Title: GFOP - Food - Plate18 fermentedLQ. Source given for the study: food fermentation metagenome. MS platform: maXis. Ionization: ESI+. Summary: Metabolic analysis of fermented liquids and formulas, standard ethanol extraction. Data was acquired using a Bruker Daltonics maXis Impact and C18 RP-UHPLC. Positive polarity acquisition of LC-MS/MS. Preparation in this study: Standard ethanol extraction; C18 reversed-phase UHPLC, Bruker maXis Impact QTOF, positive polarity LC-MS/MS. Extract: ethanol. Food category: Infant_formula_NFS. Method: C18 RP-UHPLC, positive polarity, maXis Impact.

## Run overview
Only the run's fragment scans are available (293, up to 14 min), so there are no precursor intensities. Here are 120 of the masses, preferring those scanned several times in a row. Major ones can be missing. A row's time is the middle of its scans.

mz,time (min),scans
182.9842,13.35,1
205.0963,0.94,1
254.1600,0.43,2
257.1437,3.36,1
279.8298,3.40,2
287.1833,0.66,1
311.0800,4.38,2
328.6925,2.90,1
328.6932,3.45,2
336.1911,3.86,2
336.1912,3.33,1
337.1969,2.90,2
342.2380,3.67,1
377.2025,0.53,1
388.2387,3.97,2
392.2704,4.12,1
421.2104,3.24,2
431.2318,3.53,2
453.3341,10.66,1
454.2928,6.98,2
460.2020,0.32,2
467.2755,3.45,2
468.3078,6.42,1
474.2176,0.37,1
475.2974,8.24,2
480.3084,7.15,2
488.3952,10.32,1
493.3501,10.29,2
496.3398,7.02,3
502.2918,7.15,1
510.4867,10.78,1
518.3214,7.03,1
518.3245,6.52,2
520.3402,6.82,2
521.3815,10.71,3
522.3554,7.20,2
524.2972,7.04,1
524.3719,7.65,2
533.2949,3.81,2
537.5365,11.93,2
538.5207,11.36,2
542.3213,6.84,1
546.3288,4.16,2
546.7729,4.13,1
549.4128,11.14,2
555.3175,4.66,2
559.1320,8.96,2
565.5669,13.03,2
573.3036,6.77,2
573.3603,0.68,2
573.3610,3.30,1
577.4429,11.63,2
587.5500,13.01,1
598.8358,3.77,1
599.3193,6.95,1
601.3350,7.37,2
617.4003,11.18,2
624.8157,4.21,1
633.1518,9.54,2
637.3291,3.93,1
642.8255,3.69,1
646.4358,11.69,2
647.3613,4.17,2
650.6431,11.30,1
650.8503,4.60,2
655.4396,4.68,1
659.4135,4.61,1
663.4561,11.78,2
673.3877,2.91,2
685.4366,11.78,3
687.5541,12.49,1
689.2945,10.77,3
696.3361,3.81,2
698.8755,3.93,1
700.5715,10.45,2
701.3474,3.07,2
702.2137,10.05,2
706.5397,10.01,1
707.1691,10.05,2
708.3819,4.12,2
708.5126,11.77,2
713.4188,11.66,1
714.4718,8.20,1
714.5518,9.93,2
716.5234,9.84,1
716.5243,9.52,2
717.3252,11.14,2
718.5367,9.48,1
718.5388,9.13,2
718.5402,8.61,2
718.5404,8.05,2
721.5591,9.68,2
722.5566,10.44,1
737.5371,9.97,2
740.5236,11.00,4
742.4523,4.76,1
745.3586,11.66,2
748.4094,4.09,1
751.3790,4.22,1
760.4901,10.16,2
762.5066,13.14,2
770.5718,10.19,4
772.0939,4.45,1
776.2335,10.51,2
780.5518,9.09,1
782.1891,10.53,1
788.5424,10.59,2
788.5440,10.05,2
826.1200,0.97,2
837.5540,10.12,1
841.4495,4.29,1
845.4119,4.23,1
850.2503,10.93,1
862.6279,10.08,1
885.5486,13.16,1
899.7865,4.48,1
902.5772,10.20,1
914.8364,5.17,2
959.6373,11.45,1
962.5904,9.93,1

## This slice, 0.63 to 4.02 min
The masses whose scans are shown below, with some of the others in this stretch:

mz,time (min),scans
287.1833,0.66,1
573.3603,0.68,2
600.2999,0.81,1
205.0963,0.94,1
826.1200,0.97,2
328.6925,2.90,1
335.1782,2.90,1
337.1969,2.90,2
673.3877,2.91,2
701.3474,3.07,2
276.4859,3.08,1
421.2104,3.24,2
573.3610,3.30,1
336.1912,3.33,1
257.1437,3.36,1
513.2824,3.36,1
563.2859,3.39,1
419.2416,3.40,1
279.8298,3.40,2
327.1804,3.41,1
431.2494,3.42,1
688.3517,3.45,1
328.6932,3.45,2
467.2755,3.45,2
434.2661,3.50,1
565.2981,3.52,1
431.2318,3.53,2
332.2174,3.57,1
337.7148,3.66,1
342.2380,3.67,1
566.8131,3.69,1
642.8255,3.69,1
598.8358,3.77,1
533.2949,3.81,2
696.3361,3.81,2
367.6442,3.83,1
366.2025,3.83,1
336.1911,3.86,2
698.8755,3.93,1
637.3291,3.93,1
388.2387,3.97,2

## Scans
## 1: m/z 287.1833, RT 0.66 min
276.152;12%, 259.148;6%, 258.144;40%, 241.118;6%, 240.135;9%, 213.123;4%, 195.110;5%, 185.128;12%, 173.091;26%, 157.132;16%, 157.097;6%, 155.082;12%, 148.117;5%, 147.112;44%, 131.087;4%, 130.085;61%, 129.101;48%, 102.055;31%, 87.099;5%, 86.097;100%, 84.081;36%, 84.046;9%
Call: By mass alone: 86.097 C5H12N+, 84.081 C5H10N+. Possible markers: 86.097 (leucine or isoleucine immonium), 84.081 (lysine or pipecolate immonium).

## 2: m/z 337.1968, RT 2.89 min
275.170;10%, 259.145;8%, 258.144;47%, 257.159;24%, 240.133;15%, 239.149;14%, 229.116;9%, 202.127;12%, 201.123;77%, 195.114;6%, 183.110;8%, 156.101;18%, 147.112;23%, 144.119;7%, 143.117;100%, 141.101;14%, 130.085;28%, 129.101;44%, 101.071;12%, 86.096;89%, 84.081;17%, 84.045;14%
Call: Candidate ion formulas, none certain: C14H29N2O7+, score 0.20. By mass alone: 147.112 C6H15N2O2+, 101.071 C4H9N2O+, 86.096 C5H12N+, 84.081 C5H10N+, 84.045 C4H6NO+. Possible markers: 86.096 (leucine or isoleucine immonium), 84.081 (lysine or pipecolate immonium).

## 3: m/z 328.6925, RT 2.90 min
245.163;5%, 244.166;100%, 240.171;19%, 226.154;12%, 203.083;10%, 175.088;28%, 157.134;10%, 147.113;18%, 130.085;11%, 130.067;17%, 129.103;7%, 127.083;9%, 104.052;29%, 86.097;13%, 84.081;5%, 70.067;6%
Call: By mass alone: 86.097 C5H12N+.

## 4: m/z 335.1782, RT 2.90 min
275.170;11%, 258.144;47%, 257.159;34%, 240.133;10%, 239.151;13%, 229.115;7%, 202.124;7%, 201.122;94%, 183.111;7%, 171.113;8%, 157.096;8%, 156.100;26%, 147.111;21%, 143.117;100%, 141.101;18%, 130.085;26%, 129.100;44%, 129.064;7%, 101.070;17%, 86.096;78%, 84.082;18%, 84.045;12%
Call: By mass alone: 147.111 C6H15N2O2+, 101.070 C4H9N2O+, 86.096 C5H12N+, 84.082 C5H10N+, 84.045 C4H6NO+. Possible markers: 86.096 (leucine or isoleucine immonium), 84.082 (lysine or pipecolate immonium).

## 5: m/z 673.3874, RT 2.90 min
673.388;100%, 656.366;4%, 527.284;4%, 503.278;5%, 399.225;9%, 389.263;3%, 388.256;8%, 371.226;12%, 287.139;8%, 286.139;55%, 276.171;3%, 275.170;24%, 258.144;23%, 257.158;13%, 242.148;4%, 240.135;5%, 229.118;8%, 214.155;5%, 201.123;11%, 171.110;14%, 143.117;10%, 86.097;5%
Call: [M+H]+ of C29H52N8O10; a weak lead is CCC(C)C(NC(=O)C(CC(=O)O)NC(=O)C(CC(C)C)NC(=O)CN)C(=O)NC(CCC(N)=O)C(=O)NC(CCCCN)C(=O)O or something close to it.
Candidates for C29H52N8O10 [M+H]+, with the chance of each:
- CCC(C)C(NC(=O)C(CC(=O)O)NC(=O)C(CC(C)C)NC(=O)CN)C(=O)NC(CCC(N)=O)C(=O)NC(CCCCN)C(=O)O 0.35
- not listed 0.65
Peak assignments:
- 86.097 C5H12N+
- 143.117 C7H15N2O+
- 201.123 C9H17N2O3+
- 242.148 C11H20N3O3+
- 287.139 C16H19N2O3+
- 399.225 C18H31N4O6+
- 673.388 C29H53N8O10+ precursor

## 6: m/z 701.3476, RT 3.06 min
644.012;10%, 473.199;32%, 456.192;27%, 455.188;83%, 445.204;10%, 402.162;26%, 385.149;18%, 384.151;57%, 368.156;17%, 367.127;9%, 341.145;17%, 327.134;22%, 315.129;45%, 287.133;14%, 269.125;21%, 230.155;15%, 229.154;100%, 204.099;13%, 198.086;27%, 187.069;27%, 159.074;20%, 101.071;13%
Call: Likely formula C29H48N8O12 ([M+H]+, ion C29H49N8O12+).
Candidates for C29H48N8O12 [M+H]+, with the chance of each:
- CC(C)CC(NC(=O)C1CCCN1C(=O)C(C)NC(=O)C(CO)NC(=O)C(CCC(N)=O)NC(=O)C(C)NC(=O)C(N)CC(=O)O)C(=O)O 0.30
- not listed 0.70
Peak assignments:
- 101.071 C4H9N2O+
- 198.086 C8H12N3O3+
- 204.099 C8H10N7+
- 229.154 C11H21N2O3+

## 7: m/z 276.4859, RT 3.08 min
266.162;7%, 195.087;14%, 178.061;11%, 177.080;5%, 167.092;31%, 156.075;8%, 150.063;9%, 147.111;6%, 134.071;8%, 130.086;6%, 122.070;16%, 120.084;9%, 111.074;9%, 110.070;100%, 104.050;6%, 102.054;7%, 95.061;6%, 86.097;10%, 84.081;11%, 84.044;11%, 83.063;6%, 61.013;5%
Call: Unknown.

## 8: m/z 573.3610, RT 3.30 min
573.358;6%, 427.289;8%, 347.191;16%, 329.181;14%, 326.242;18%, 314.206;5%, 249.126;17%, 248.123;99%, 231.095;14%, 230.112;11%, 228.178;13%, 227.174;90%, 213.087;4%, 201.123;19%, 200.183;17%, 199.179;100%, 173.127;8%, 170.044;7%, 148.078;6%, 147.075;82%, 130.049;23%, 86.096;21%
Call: [M+H]+ of C26H48N6O8; a weak lead is CCC(C)C(NC(=O)C(N)CC(C)C)C(=O)NC(C(=O)NC(C(=O)NC(CCC(N)=O)C(=O)O)C(C)O)C(C)C or something close to it.
Candidates for C26H48N6O8 [M+H]+, with the chance of each:
- CCC(C)C(NC(=O)C(N)CC(C)C)C(=O)NC(C(=O)NC(C(=O)NC(CCC(N)=O)C(=O)O)C(C)O)C(C)C 0.25
- not listed 0.75
Peak assignments:
- 86.096 C5H12N+
- 130.049 C5H8NO3+
- 147.075 C5H11N2O3+
- 170.044 C7H8NO4+
- 199.179 C11H23N2O+
- 201.123 C9H17N2O3+
- 227.174 C12H23N2O2+
- 230.112 C9H16N3O4+
- 248.123 C9H18N3O5+
- 314.206 C15H28N3O4+
- 326.242 C17H32N3O3+
- 329.181 C14H25N4O5+
- 347.191 C14H27N4O6+
- 573.358 C26H49N6O8+ precursor

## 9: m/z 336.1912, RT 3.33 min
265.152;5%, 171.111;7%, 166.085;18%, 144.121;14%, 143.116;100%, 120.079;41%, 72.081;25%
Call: [M+H]+ of C17H25N3O4; a weak lead is Ala-Val-Phe, CC(N)C(=O)NC(C(=O)NC(Cc1ccccc1)C(=O)O)C(C)C or something close to it. Class: Polypeptides.
Candidates for C17H25N3O4 [M+H]+, with the chance of each:
- Ala-Val-Phe, CC(N)C(=O)NC(C(=O)NC(Cc1ccccc1)C(=O)O)C(C)C 0.25
- Val-Ala-Phe, CC(NC(=O)C(N)C(C)C)C(=O)NC(Cc1ccccc1)C(=O)O 0.07
- not listed 0.68
Peak assignments:
- 72.081 C4H10N+
- 120.079 C8H10N+
- 143.116 C7H15N2O+
- 166.085 C9H12NO2+
- 171.111 C8H15N2O2+
- 265.152 C14H21N2O3+

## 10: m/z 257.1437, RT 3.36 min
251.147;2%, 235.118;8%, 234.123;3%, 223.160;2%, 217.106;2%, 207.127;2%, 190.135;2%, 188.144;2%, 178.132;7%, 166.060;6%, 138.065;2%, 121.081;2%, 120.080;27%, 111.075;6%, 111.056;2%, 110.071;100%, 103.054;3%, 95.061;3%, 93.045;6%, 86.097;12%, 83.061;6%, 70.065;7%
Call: Candidate ion formulas, none certain: C11H21N4OS+, score 0.19. By mass alone: 86.097 C5H12N+, 70.065 C4H8N+.

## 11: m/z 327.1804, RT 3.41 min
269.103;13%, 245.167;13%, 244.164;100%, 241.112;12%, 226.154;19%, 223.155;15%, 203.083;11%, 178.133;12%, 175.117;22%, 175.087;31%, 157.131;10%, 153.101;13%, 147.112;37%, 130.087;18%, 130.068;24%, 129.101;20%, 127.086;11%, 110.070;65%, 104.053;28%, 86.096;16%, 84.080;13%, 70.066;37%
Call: By mass alone: 147.112 C6H15N2O2+, 86.096 C5H12N+, 84.080 C5H10N+, 70.066 C4H8N+. Possible markers: 86.096 (leucine or isoleucine immonium), 70.066 (proline immonium).

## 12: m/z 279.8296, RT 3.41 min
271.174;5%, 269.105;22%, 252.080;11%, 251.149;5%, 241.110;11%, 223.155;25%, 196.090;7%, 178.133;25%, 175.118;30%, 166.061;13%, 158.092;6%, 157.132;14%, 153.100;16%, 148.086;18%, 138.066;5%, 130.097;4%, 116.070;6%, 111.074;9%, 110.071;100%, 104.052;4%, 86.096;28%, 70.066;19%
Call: Unassigned.

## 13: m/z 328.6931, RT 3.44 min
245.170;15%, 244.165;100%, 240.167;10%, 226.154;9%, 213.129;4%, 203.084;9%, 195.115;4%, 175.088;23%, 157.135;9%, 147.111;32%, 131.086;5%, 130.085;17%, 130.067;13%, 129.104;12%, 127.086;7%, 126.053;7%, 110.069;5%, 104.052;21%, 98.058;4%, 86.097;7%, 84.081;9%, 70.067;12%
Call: By mass alone: 86.097 C5H12N+, 84.081 C5H10N+.

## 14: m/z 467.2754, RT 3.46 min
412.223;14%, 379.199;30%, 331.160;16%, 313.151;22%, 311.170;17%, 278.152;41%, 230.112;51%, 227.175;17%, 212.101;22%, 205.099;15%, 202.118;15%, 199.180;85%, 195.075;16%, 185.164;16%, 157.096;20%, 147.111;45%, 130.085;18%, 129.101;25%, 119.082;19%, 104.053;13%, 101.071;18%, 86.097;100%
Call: By mass alone: 147.111 C6H15N2O2+, 101.071 C4H9N2O+, 86.097 C5H12N+. Possible markers: 86.097 (leucine or isoleucine immonium).

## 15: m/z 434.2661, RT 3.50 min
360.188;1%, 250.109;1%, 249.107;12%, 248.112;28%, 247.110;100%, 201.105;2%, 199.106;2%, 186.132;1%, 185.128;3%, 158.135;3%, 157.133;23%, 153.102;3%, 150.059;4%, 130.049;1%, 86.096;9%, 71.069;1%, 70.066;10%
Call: By mass alone: 86.096 C5H12N+, 70.066 C4H8N+.

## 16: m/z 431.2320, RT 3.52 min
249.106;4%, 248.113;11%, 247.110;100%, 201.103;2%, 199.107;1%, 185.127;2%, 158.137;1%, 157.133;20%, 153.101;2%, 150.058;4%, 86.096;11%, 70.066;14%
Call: [M+H]+ of C19H34N4O5S; a weak lead is CCC(C)C(NC(=O)C(C)N)C(=O)N1CCCC1C(=O)NC(CCSC)C(=O)O or something close to it.
Candidates for C19H34N4O5S [M+H]+, with the chance of each:
- CCC(C)C(NC(=O)C(C)N)C(=O)N1CCCC1C(=O)NC(CCSC)C(=O)O 0.35
- CSCCC(NC(=O)C1CCCN1C(=O)C(CC(C)C)NC(=O)C(C)N)C(=O)O 0.18
- not listed 0.47
Peak assignments:
- 70.066 C4H8N+
- 86.096 C5H12N+
- 150.058 C5H12NO2S+
- 157.133 C8H17N2O+
- 247.110 C10H19N2O3S+

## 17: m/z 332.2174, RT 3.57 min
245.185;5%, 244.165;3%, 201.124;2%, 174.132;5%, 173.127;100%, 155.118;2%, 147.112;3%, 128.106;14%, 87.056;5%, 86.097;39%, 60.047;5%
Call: Likely formula C15H29N3O5 ([M+H]+, ion C15H30N3O5+).
Candidates for C15H29N3O5 [M+H]+, with the chance of each:
- Ser-Ile-Ile, CCC(C)C(NC(=O)C(NC(=O)C(N)CO)C(C)CC)C(=O)O 0.16
- Ser-Ile-Leu, CCC(C)C(NC(=O)C(N)CO)C(=O)NC(CC(C)C)C(=O)O 0.10
- Ser-Leu-Leu, CC(C)CC(NC(=O)C(CC(C)C)NC(=O)C(N)CO)C(=O)O 0.04
- Ser-Leu-Ile, CCC(C)C(NC(=O)C(CC(C)C)NC(=O)C(N)CO)C(=O)O 0.04
- not listed 0.66
Peak assignments:
- 86.097 C5H12N+
- 87.056 C3H7N2O+
- 128.106 C7H14NO+
- 173.127 C8H17N2O2+
- 245.185 C12H25N2O3+

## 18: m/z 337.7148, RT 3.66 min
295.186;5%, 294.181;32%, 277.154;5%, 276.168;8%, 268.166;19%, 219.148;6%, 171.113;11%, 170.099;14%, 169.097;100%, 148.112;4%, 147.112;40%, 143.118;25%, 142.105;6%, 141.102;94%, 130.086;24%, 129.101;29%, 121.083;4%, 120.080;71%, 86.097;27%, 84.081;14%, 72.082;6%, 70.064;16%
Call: By mass alone: 86.097 C5H12N+, 84.081 C5H10N+, 70.064 C4H8N+. Possible markers: 86.097 (leucine or isoleucine immonium), 70.064 (proline immonium).

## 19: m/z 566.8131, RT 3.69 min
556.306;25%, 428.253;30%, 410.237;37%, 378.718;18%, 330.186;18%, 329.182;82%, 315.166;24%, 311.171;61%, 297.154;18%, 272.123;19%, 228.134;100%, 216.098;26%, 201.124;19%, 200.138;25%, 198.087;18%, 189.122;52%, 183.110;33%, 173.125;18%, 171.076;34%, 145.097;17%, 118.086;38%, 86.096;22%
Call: By mass alone: 118.086 C5H12NO2+, 86.096 C5H12N+. Possible markers: 86.096 (leucine or isoleucine immonium).

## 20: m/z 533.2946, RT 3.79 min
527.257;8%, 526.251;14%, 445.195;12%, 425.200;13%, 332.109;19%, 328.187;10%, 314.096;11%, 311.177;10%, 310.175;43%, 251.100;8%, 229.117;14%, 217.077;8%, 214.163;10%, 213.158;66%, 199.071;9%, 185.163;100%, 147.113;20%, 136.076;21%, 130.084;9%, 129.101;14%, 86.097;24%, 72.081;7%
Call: By mass alone: 86.097 C5H12N+, 72.081 C4H10N+. Possible markers: 86.097 (leucine or isoleucine immonium).

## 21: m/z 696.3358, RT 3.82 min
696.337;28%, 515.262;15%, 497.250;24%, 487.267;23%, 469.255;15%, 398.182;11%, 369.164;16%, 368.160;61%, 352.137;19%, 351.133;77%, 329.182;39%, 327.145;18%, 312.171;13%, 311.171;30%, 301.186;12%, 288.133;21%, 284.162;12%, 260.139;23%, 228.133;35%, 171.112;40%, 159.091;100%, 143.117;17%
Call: [M+H]+ of C34H45N7O9; a weak lead is CC(NC(=O)C(N)C(C)C)C(=O)NCC(=O)NC(C(=O)NC(Cc1c[nH]c2ccccc12)C(=O)NC(Cc1ccc(O)cc1)C(=O)O)C(C)O or something close to it. Class: Polypeptides.
Candidates for C34H45N7O9 [M+H]+, with the chance of each:
- CC(NC(=O)C(N)C(C)C)C(=O)NCC(=O)NC(C(=O)NC(Cc1c[nH]c2ccccc12)C(=O)NC(Cc1ccc(O)cc1)C(=O)O)C(C)O 0.41
- not listed 0.59
Peak assignments:
- 143.117 C7H15N2O+
- 159.091 C10H11N2+
- 171.112 C8H15N2O2+
- 228.133 C10H18N3O3+
- 260.139 C14H18N3O2+
- 288.133 C15H18N3O3+
- 301.186 C13H25N4O4+
- 312.171 C18H22N3O2+
- 696.337 C34H46N7O9+ precursor

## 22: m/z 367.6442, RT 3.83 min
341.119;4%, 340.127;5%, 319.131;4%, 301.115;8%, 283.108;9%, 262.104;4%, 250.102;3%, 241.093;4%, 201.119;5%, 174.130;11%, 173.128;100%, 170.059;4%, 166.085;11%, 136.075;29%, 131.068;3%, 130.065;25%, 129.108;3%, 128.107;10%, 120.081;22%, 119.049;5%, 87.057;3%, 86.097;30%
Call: By mass alone: 130.065 C9H8N+, 120.081 C8H10N+, 86.097 C5H12N+. Possible markers: 130.065 (indole methylene), 120.081 (phenylalanine immonium), 86.097 (leucine or isoleucine immonium).

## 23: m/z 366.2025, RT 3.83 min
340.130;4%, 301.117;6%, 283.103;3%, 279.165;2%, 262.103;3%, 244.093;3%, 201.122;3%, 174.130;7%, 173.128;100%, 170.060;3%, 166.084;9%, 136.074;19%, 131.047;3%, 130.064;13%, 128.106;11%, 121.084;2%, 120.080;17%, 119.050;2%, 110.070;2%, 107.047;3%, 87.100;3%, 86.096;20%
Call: [M+H]+ of C18H27N3O5; a weak lead is Ser-Leu-Phe, CC(C)CC(NC(=O)C(N)CO)C(=O)NC(Cc1ccccc1)C(=O)O or something close to it.
Candidates for C18H27N3O5 [M+H]+, with the chance of each:
- Ser-Leu-Phe, CC(C)CC(NC(=O)C(N)CO)C(=O)NC(Cc1ccccc1)C(=O)O 0.26
- Ser-Ile-Phe, CCC(C)C(NC(=O)C(N)CO)C(=O)NC(Cc1ccccc1)C(=O)O 0.07
- not listed 0.67
Peak assignments:
- 86.096 C5H12N+
- 120.080 C8H10N+
- 128.106 C7H14NO+
- 130.064 C9H8N+
- 136.074 C8H10NO+
- 166.084 C9H12NO2+
- 173.128 C8H17N2O2+

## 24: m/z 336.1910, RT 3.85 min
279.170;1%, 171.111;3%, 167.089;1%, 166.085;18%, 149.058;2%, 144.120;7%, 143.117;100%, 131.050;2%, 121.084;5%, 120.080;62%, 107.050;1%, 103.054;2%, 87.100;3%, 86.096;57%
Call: Likely formula C17H25N3O4 ([M+H]+, ion C17H26N3O4+).
Candidates for C17H25N3O4 [M+H]+, with the chance of each:
- Gly-Ile-Phe, CCC(C)C(NC(=O)CN)C(=O)NC(Cc1ccccc1)C(=O)O 0.22
- Gly-Leu-Phe, CC(C)CC(NC(=O)CN)C(=O)NC(Cc1ccccc1)C(=O)O 0.19
- not listed 0.59
Peak assignments:
- 86.096 C5H12N+
- 120.080 C8H10N+
- 143.117 C7H15N2O+
- 166.085 C9H12NO2+

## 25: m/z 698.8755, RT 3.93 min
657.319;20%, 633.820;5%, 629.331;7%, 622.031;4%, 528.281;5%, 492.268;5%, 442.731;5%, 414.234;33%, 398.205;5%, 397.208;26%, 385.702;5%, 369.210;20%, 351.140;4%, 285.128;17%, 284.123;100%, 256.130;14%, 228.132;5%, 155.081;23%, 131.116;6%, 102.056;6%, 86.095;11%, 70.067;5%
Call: By mass alone: 102.056 C4H8NO2+, 86.095 C5H12N+.

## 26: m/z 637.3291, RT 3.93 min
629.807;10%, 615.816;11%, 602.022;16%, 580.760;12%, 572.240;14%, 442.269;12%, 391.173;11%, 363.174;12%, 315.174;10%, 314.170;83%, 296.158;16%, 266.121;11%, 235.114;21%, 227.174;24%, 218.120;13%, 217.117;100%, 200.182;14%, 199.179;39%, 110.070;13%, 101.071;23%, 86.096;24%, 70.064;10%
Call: By mass alone: 101.071 C4H9N2O+, 86.096 C5H12N+, 70.064 C4H8N+. Possible markers: 86.096 (leucine or isoleucine immonium).

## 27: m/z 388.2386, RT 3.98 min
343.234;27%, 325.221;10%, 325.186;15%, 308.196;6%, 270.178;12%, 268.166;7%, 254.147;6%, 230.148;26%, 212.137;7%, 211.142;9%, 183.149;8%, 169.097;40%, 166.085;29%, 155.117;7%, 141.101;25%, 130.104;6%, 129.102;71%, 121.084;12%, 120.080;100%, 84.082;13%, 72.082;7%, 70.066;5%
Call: By mass alone: 120.080 C8H10N+, 84.082 C5H10N+, 72.082 C4H10N+. Possible markers: 120.080 (phenylalanine immonium).

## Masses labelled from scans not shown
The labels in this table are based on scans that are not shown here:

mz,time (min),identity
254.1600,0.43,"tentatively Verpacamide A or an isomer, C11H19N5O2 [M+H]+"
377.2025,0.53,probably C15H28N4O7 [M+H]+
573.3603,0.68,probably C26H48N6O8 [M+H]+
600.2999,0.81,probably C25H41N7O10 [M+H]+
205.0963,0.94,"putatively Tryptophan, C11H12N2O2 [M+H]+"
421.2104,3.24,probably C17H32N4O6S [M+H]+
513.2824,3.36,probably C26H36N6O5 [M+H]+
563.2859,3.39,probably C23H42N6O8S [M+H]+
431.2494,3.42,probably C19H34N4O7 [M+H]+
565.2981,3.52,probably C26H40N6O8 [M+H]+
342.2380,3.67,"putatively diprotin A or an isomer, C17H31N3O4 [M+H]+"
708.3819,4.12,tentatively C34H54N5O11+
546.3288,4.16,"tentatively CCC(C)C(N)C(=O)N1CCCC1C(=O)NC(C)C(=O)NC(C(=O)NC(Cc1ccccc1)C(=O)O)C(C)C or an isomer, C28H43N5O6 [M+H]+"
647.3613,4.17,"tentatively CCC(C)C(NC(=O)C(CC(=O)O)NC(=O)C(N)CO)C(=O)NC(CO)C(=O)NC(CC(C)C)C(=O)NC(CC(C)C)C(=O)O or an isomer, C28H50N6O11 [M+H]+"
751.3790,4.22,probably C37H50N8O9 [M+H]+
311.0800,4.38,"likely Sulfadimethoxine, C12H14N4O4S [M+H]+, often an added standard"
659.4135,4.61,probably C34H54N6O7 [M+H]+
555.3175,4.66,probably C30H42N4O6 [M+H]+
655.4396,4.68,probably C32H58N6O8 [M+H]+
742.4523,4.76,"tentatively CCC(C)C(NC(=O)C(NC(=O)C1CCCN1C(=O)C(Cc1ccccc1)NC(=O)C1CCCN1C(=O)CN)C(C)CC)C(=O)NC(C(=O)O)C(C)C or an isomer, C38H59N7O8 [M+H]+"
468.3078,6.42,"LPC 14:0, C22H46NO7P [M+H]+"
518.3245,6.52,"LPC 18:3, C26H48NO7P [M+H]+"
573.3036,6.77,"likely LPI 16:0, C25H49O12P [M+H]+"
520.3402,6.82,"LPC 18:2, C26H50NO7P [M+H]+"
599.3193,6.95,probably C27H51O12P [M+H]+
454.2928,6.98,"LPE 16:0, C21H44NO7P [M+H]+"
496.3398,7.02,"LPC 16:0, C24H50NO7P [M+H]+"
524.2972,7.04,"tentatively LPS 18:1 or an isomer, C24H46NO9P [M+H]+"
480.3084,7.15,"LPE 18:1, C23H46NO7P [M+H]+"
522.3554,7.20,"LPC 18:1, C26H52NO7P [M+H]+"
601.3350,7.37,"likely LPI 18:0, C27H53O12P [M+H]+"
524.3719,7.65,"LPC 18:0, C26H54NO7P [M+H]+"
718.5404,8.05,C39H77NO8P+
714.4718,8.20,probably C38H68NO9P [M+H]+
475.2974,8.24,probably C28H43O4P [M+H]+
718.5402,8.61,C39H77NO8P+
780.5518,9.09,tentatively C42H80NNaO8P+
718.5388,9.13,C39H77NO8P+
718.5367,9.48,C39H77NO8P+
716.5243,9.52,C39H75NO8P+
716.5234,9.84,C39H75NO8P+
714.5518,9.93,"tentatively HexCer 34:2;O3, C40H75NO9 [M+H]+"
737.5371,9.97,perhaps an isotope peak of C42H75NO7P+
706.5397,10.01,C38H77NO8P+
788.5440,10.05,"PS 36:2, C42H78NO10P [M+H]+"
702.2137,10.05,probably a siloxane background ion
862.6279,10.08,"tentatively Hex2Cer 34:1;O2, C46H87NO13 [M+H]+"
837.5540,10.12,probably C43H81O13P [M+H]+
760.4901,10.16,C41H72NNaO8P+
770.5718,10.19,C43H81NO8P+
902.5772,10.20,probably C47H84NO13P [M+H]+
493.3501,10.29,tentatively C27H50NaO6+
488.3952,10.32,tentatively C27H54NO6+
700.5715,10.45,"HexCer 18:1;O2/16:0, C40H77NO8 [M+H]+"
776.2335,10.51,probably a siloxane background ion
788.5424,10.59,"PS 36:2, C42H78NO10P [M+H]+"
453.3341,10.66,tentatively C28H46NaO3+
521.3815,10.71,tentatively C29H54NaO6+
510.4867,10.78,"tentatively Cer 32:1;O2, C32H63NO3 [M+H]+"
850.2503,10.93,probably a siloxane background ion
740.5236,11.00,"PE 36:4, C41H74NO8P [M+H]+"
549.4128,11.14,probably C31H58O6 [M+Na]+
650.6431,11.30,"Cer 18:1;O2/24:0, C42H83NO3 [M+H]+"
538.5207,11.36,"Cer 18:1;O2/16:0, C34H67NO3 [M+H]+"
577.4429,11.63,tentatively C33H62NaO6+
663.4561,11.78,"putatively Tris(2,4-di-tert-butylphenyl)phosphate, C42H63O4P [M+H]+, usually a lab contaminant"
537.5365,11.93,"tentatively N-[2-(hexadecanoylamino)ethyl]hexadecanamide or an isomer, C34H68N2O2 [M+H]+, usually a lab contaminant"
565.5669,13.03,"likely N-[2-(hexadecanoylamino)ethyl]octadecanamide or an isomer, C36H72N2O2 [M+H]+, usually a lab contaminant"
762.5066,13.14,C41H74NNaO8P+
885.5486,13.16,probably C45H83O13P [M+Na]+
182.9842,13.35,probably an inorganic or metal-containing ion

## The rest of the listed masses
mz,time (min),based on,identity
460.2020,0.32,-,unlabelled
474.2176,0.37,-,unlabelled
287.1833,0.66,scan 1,unlabelled
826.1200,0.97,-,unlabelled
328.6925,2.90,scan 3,unlabelled
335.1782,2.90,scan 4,unlabelled
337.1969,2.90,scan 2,unlabelled
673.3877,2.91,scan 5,"tentatively CCC(C)C(NC(=O)C(CC(=O)O)NC(=O)C(CC(C)C)NC(=O)CN)C(=O)NC(CCC(N)=O)C(=O)NC(CCCCN)C(=O)O or an isomer, C29H52N8O10 [M+H]+"
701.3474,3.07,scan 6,probably C29H48N8O12 [M+H]+
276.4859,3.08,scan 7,unlabelled
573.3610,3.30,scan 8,"tentatively CCC(C)C(NC(=O)C(N)CC(C)C)C(=O)NC(C(=O)NC(C(=O)NC(CCC(N)=O)C(=O)O)C(C)O)C(C)C or an isomer, C26H48N6O8 [M+H]+"
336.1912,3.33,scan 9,"tentatively Ala-Val-Phe or an isomer, C17H25N3O4 [M+H]+"
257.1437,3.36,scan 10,unlabelled
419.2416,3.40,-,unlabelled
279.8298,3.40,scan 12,unlabelled
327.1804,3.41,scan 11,unlabelled
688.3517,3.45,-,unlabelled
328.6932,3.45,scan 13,unlabelled
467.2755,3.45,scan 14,unlabelled
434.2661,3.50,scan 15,unlabelled
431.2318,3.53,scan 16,"tentatively CCC(C)C(NC(=O)C(C)N)C(=O)N1CCCC1C(=O)NC(CCSC)C(=O)O or an isomer, C19H34N4O5S [M+H]+"
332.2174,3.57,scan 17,probably C15H29N3O5 [M+H]+
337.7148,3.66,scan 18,unlabelled
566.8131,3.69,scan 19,unlabelled
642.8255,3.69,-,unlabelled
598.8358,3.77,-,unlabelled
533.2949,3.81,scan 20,unlabelled
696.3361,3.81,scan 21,"tentatively CC(NC(=O)C(N)C(C)C)C(=O)NCC(=O)NC(C(=O)NC(Cc1c[nH]c2ccccc12)C(=O)NC(Cc1ccc(O)cc1)C(=O)O)C(C)O or an isomer, C34H45N7O9 [M+H]+"
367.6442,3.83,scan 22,unlabelled
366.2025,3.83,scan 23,"tentatively Ser-Leu-Phe or an isomer, C18H27N3O5 [M+H]+"
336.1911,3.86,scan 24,probably C17H25N3O4 [M+H]+
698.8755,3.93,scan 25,unlabelled
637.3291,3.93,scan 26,unlabelled
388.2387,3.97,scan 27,unlabelled
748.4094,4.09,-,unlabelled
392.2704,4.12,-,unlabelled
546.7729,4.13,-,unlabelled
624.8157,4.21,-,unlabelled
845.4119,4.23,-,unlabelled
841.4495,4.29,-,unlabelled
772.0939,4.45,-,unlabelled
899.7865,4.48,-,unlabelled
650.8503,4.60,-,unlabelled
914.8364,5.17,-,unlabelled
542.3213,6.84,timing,probably [M+Na]+ of the molecule that gives 520.3402 (LPC 18:2)
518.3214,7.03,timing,probably [M+Na]+ of the molecule that gives 496.3398 (LPC 16:0)
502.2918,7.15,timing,probably [M+Na]+ of the molecule that gives 480.3084 (LPE 18:1)
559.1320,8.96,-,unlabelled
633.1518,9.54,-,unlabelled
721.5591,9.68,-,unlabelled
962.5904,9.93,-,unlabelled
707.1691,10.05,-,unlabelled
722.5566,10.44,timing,probably [M+Na]+ of the molecule that gives 700.5715 (HexCer 18:1;O2/16:0)
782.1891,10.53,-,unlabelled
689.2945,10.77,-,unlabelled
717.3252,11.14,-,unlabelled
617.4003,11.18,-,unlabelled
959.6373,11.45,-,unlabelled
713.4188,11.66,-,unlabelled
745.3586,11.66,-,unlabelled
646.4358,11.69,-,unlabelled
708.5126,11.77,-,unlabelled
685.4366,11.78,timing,"probably [M+Na]+ of the molecule that gives 663.4561 (putatively Tris(2,4-di-tert-butylphenyl)phosphate), usually a lab contaminant"
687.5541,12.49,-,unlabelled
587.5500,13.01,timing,"probably [M+Na]+ of the molecule that gives 565.5669 (likely N-[2-(hexadecanoylamino)ethyl]octadecanamide or an isomer), usually a lab contaminant"

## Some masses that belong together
- At 6.82 min, 2 masses probably come from one molecule, LPC 18:2 (C26H50NO7P): 520.3402 [M+H]+ and 542.3213 [M+Na]+.
- At 7.02 min, 2 masses probably come from one molecule, LPC 16:0 (C24H50NO7P): 496.3398 [M+H]+ and 518.3214 [M+Na]+.
- At 7.15 min, 2 masses probably come from one molecule, LPE 18:1 (C23H46NO7P): 480.3084 [M+H]+ and 502.2918 [M+Na]+.
- At 10.45 min, 2 masses probably come from one molecule, HexCer 18:1;O2/16:0 (C40H77NO8): 700.5715 [M+H]+ and 722.5566 [M+Na]+.
- At 11.78 min, 2 masses probably come from one molecule, putatively Tris(2,4-di-tert-butylphenyl)phosphate (C42H63O4P), usually a lab contaminant: 663.4561 [M+H]+ and 685.4366 [M+Na]+.
- At 13.03 min, 2 masses probably come from one molecule, likely N-[2-(hexadecanoylamino)ethyl]octadecanamide or an isomer (C36H72N2O2), usually a lab contaminant: 565.5669 [M+H]+ and 587.5500 [M+Na]+.